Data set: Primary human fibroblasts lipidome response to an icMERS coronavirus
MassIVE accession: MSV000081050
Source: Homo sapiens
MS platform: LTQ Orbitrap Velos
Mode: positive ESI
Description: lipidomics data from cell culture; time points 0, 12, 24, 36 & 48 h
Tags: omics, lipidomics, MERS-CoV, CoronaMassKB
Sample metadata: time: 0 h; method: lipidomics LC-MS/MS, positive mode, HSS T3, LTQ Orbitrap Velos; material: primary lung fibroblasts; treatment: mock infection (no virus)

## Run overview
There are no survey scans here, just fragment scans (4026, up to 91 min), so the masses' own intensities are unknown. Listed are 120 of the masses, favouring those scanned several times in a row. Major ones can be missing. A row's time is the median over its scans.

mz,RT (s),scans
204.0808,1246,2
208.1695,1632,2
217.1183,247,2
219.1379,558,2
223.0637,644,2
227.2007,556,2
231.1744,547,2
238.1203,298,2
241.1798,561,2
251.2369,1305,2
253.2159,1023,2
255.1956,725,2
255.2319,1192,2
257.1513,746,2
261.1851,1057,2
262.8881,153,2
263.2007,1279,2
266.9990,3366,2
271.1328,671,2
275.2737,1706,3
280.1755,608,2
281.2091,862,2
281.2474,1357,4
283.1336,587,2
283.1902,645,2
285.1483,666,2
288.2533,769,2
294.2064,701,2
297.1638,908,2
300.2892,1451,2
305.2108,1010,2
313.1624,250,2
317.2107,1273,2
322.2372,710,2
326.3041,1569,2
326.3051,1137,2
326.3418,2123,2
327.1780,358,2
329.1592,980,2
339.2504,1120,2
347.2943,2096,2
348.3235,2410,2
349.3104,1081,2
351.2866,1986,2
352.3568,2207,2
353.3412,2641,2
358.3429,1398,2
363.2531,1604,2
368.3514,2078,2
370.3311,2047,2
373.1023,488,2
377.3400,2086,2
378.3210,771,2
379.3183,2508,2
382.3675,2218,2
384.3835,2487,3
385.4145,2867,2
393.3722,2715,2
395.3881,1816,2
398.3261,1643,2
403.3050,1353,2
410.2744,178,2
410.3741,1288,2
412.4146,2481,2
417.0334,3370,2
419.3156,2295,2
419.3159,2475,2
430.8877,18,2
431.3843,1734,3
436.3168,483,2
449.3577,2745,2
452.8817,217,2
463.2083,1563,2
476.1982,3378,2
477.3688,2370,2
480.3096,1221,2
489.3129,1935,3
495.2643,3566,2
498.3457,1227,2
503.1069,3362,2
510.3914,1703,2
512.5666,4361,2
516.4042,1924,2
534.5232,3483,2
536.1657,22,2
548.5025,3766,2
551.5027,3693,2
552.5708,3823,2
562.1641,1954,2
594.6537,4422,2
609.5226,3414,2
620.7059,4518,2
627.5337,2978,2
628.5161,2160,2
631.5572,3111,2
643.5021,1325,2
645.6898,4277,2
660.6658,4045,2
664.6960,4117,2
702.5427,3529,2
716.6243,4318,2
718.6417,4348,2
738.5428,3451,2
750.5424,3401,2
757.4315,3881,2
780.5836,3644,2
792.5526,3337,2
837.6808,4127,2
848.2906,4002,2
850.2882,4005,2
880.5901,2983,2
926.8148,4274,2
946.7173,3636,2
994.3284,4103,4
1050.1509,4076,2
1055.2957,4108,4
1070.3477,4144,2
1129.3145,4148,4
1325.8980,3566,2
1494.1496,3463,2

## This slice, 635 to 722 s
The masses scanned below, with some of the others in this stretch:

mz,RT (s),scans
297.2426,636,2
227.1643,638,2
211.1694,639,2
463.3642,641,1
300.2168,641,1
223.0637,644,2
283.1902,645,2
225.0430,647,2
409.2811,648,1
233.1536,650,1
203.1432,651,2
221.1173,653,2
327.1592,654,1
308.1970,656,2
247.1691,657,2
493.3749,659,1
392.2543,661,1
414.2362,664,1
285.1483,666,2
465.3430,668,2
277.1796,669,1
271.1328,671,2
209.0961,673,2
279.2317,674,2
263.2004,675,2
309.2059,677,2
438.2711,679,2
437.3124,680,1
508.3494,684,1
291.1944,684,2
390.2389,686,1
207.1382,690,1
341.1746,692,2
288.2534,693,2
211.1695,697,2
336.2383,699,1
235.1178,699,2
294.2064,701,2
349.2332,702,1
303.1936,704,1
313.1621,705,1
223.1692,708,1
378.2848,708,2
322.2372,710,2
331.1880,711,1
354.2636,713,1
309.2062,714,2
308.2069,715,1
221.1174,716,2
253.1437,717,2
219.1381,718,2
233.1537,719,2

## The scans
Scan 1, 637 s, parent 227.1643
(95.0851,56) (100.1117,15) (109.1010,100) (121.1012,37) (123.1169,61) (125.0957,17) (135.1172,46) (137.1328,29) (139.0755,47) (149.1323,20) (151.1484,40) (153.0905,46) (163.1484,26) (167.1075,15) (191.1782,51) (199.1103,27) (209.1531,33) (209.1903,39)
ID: Fragment formulas: 139.0755 C8H11O2+, 123.1169 C9H15+, 109.1010 C8H13+, 95.0851 C7H11+. The ion is C13H23O3+.

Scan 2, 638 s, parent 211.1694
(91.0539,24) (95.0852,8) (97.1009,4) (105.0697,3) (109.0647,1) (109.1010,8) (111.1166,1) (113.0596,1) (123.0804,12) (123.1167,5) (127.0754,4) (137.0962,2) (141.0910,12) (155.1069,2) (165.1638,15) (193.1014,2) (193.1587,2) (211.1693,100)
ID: Assigned product ions: 165.1638 C12H21+, 141.0910 C8H13O2+, 123.0804 C8H11O+, 109.1010 C8H13+, 95.0852 C7H11+, 91.0539 C7H7+. Likely formula C13H22O2 ([M+H]+, ion C13H23O2+).
Possible structures for C13H22O2 [M+H]+ (probability):
  2-heptyl-3,4-dimethyl-2H-furan-5-one, CCCCCCCC1OC(=O)C(C)=C1C 0.18
  5-methyl-3-(5-methylheptyl)furan-2(5H)-one, CCC(C)CCCCC1=CC(C)OC1=O 0.07
  other 0.75

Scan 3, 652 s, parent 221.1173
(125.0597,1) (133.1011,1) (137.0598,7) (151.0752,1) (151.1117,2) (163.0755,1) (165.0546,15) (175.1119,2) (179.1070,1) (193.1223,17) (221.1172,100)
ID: The ion is C13H17O3+.

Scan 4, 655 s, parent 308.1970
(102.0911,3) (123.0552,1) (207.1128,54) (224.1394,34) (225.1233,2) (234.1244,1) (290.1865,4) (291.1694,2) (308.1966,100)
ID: Peaks explained: 224.1394 C11H18N3O2+, 207.1128 C11H15N2O2+. Likely formula C16H25N3O3 ([M+H]+, ion C16H26N3O3+).

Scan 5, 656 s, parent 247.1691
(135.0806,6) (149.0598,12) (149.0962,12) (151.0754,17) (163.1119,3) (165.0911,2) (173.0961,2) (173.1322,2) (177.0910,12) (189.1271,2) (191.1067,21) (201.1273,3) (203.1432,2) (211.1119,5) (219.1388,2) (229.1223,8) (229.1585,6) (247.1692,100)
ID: The ion is C16H23O2+.

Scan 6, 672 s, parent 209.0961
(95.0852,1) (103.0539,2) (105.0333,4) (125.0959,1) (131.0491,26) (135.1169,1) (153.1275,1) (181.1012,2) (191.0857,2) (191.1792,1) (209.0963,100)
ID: Precursor loses C6H6 to 131.0491. Assigned product ions: 191.0857 C15H11+, 131.0491 C9H7O+, 105.0333 C7H5O+. [M+H]+ of C15H12O; best candidate, uncertain: Chalcone, O=C(C=Cc1ccccc1)c1ccccc1. Class: Linear 1,3-diarylpropanoids.
Possible structures for C15H12O [M+H]+ (probability):
  Chalcone, O=C(C=Cc1ccccc1)c1ccccc1 0.67
  other 0.33

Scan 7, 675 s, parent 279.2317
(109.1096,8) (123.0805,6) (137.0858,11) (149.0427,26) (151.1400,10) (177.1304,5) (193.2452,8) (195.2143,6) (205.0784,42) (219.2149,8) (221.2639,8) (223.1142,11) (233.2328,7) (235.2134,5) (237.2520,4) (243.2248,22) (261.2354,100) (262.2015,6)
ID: The ion is C18H31O2+. This scan alone may not settle the call. Some main peaks are unassigned, so the spectrum may be mixed.

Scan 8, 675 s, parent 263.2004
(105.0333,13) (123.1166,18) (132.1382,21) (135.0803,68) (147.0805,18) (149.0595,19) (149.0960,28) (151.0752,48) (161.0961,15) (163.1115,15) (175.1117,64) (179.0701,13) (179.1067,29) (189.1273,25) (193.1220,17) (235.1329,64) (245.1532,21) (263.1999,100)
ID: Tentative composition C17H27O2+.

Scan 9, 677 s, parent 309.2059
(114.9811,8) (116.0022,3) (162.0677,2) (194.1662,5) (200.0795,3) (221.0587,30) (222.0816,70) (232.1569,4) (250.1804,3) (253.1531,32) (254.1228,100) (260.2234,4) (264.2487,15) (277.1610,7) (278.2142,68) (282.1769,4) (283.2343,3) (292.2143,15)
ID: The ion is C18H29O4+. This scan alone may not settle the call. Some main peaks are unassigned, so the spectrum may be mixed.

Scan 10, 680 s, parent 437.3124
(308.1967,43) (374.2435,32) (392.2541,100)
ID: Precursor loses C2H7N to 392.2541. Assigned ions: 392.2541 C21H34N3O4+, 374.2435 C21H32N3O3+, 308.1967 C16H26N3O3+. Tentative composition C23H41N4O4+.

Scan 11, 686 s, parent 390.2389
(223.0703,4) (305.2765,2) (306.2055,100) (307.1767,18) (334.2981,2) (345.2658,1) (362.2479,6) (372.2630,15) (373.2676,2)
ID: Tentative composition C21H32N3O4+. This scan alone may not settle the call.

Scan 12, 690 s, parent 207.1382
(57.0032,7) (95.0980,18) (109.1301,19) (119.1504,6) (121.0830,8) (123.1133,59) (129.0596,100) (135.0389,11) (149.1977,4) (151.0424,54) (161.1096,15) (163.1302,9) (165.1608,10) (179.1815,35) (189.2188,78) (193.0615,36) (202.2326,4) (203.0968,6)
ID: The ion is C13H19O2+. This scan alone may not settle the call. Some main peaks are unassigned, so the spectrum may be mixed.

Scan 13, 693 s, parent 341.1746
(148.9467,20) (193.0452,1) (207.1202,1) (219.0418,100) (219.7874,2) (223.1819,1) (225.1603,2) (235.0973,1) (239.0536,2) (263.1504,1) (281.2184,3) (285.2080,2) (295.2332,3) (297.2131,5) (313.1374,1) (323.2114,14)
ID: The ion is C21H25O4+. This scan alone may not settle the call. Some main peaks are unassigned, so the spectrum may be mixed.

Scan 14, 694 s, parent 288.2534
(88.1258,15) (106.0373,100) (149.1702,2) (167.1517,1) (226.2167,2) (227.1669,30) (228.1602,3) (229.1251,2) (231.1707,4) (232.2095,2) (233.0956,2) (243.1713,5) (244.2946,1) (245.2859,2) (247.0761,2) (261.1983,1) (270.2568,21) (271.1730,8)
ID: Tentative composition C16H34NO3+. Some main peaks are unassigned, so the spectrum may be mixed.

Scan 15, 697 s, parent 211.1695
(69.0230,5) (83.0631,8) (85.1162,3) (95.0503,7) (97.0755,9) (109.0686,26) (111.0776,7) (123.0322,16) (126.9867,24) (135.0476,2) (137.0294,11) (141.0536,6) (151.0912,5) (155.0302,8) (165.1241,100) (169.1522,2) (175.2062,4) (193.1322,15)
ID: The ion is C13H23O2+. This scan alone may not settle the call. Some main peaks are unassigned, so the spectrum may be mixed.

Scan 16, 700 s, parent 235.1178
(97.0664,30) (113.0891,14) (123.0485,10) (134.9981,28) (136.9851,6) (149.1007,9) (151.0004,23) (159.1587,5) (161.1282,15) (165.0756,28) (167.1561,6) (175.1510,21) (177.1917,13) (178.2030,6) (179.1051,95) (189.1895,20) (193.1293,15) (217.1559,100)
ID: Low-mass fragments fit 165.0756 C6H13O5+, 161.1282 C7H17N2O2+.

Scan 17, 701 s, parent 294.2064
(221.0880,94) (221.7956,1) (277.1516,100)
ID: Tentative composition C17H28NO3+. Some main peaks are unassigned, so the spectrum may be mixed.

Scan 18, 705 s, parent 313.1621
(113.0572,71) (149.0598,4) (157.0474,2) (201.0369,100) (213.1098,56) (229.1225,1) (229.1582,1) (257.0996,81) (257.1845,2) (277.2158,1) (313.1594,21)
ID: Precursor loses C4H8 to 257.0996. Fragment formulas: 257.0996 C10H18NaO6+, 201.0369 C6H10NaO6+. Likely formula C14H26O6 ([M+Na]+, ion C14H26NaO6+).
Possible structures for C14H26O6 [M+Na]+ (probability):
  CC(C)(C)OC(=O)OCCCCOC(=O)OC(C)(C)C (in silico) 0.14
  other 0.86

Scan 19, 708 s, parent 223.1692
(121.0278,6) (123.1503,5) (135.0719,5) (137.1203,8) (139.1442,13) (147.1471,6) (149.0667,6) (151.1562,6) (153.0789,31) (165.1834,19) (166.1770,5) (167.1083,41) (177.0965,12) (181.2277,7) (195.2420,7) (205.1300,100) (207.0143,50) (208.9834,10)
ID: The ion is C14H23O2+. This scan alone may not settle the call. Some main peaks are unassigned, so the spectrum may be mixed.

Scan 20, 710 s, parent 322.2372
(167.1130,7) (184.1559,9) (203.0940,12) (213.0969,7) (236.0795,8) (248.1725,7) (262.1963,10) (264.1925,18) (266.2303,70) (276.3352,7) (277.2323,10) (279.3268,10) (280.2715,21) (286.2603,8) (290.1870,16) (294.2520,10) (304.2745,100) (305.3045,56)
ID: Tentative composition C19H32NO3+. Some main peaks are unassigned, so the spectrum may be mixed.

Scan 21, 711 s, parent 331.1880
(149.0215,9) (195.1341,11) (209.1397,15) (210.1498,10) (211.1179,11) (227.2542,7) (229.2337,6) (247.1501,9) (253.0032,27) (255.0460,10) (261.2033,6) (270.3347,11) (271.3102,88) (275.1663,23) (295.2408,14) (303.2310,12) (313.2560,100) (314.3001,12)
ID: The ion is C18H28NaO4+. Another ion of the same compound would help confirm this. Some main peaks are unassigned, so the spectrum may be mixed.

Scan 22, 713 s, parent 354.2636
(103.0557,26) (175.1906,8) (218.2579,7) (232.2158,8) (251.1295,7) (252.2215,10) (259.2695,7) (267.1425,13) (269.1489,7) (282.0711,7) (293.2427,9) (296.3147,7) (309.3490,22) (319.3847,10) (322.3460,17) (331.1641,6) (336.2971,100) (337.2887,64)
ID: Tentative composition C20H36NO4+. This scan alone may not settle the call. Some main peaks are unassigned, so the spectrum may be mixed.

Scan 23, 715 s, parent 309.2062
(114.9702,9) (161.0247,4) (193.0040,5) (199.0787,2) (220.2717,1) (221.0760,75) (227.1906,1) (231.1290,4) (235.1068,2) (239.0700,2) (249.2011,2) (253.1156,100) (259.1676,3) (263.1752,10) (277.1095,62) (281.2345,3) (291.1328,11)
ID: The ion is C18H29O4+. This scan alone may not settle the call. Some main peaks are unassigned, so the spectrum may be mixed.

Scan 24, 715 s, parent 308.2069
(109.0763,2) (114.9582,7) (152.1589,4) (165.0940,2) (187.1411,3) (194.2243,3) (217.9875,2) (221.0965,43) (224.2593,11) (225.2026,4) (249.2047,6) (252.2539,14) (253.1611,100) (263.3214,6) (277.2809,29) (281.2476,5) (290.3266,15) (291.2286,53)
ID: Tentative composition C14H30NO6+. Another ion of the same compound would help confirm this. Some main peaks are unassigned, so the spectrum may be mixed.

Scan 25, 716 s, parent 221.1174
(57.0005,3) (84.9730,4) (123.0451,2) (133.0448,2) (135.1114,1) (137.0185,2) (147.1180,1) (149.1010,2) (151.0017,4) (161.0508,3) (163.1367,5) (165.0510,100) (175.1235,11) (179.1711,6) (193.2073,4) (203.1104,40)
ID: The ion is C13H17O3+. This scan alone may not settle the call. Some main peaks are unassigned, so the spectrum may be mixed.

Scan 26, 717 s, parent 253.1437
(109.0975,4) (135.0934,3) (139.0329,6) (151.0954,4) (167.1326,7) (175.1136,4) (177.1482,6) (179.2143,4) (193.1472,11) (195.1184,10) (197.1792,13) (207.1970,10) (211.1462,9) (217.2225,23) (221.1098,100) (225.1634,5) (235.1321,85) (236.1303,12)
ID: Precursor loses H2O to 235.1321. The ion is C14H21O4+. This scan alone may not settle the call. Some main peaks are unassigned, so the spectrum may be mixed.

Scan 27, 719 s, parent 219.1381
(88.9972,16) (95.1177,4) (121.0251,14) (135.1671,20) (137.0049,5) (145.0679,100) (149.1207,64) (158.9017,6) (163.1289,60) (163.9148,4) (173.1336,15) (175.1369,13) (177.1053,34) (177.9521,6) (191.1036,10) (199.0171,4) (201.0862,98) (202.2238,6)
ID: Precursor loses CH2O2 to 173.1336. The ion is C14H19O2+. This scan alone may not settle the call. Some main peaks are unassigned, so the spectrum may be mixed.

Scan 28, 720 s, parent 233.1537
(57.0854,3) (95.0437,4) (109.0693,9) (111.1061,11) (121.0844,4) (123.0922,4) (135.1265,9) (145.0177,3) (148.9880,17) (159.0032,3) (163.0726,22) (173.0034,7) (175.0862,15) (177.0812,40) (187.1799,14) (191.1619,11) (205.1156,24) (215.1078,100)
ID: The ion is C15H21O2+. This scan alone may not settle the call. Some main peaks are unassigned, so the spectrum may be mixed.

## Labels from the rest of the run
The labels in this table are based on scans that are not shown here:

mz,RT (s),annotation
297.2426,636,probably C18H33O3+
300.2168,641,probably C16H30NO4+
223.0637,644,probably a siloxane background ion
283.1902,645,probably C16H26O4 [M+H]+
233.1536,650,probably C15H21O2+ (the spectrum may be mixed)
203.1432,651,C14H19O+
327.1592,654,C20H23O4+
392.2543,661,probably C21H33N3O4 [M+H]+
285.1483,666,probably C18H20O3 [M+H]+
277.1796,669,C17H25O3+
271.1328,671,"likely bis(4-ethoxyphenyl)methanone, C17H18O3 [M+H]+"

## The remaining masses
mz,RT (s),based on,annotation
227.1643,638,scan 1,C13H23O3+
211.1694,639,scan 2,probably C13H22O2 [M+H]+
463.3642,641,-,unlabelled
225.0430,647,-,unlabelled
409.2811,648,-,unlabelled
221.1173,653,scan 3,C13H17O3+
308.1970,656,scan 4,probably C16H25N3O3 [M+H]+
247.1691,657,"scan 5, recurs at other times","C16H23O2+ (perhaps background, or a peak's tail)"
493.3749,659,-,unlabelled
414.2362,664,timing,probably [M+Na]+ of the molecule that gives 392.2543 (C21H33N3O4)
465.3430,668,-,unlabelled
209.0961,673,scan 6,"tentatively Chalcone, C15H12O [M+H]+"
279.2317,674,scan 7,probably C18H31O2+ (the spectrum may be mixed)
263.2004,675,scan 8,tentatively C17H27O2+
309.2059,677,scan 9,probably C18H29O4+ (the spectrum may be mixed)
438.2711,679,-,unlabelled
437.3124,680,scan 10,tentatively C23H41N4O4+
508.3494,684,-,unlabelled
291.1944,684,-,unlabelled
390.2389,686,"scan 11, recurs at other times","tentatively C21H32N3O4+ (perhaps background, or a peak's tail)"
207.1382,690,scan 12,probably C13H19O2+ (the spectrum may be mixed)
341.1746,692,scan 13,probably C21H25O4+ (the spectrum may be mixed)
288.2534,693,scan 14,tentatively C16H34NO3+ (the spectrum may be mixed)
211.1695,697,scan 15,probably C13H23O2+ (the spectrum may be mixed)
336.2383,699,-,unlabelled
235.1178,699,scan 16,unlabelled
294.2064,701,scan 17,tentatively C17H28NO3+ (the spectrum may be mixed)
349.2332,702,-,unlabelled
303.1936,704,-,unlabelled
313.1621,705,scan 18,probably C14H26O6 [M+Na]+
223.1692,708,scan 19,probably C14H23O2+ (the spectrum may be mixed)
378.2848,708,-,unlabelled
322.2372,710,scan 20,tentatively C19H32NO3+ (the spectrum may be mixed)
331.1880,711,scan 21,probably C18H28NaO4+ (the spectrum may be mixed)
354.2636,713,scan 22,tentatively C20H36NO4+ (the spectrum may be mixed)
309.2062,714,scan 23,probably C18H29O4+ (the spectrum may be mixed)
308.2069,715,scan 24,tentatively C14H30NO6+ (the spectrum may be mixed)
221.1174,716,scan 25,probably C13H17O3+ (the spectrum may be mixed)
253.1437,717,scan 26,probably C14H21O4+ (the spectrum may be mixed)
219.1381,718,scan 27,probably C14H19O2+ (the spectrum may be mixed)
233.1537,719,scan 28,probably C15H21O2+ (the spectrum may be mixed)

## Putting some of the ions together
- At 661 s, 2 masses probably come from one molecule, C21H33N3O4: 392.2543 [M+H]+ and 414.2362 [M+Na]+.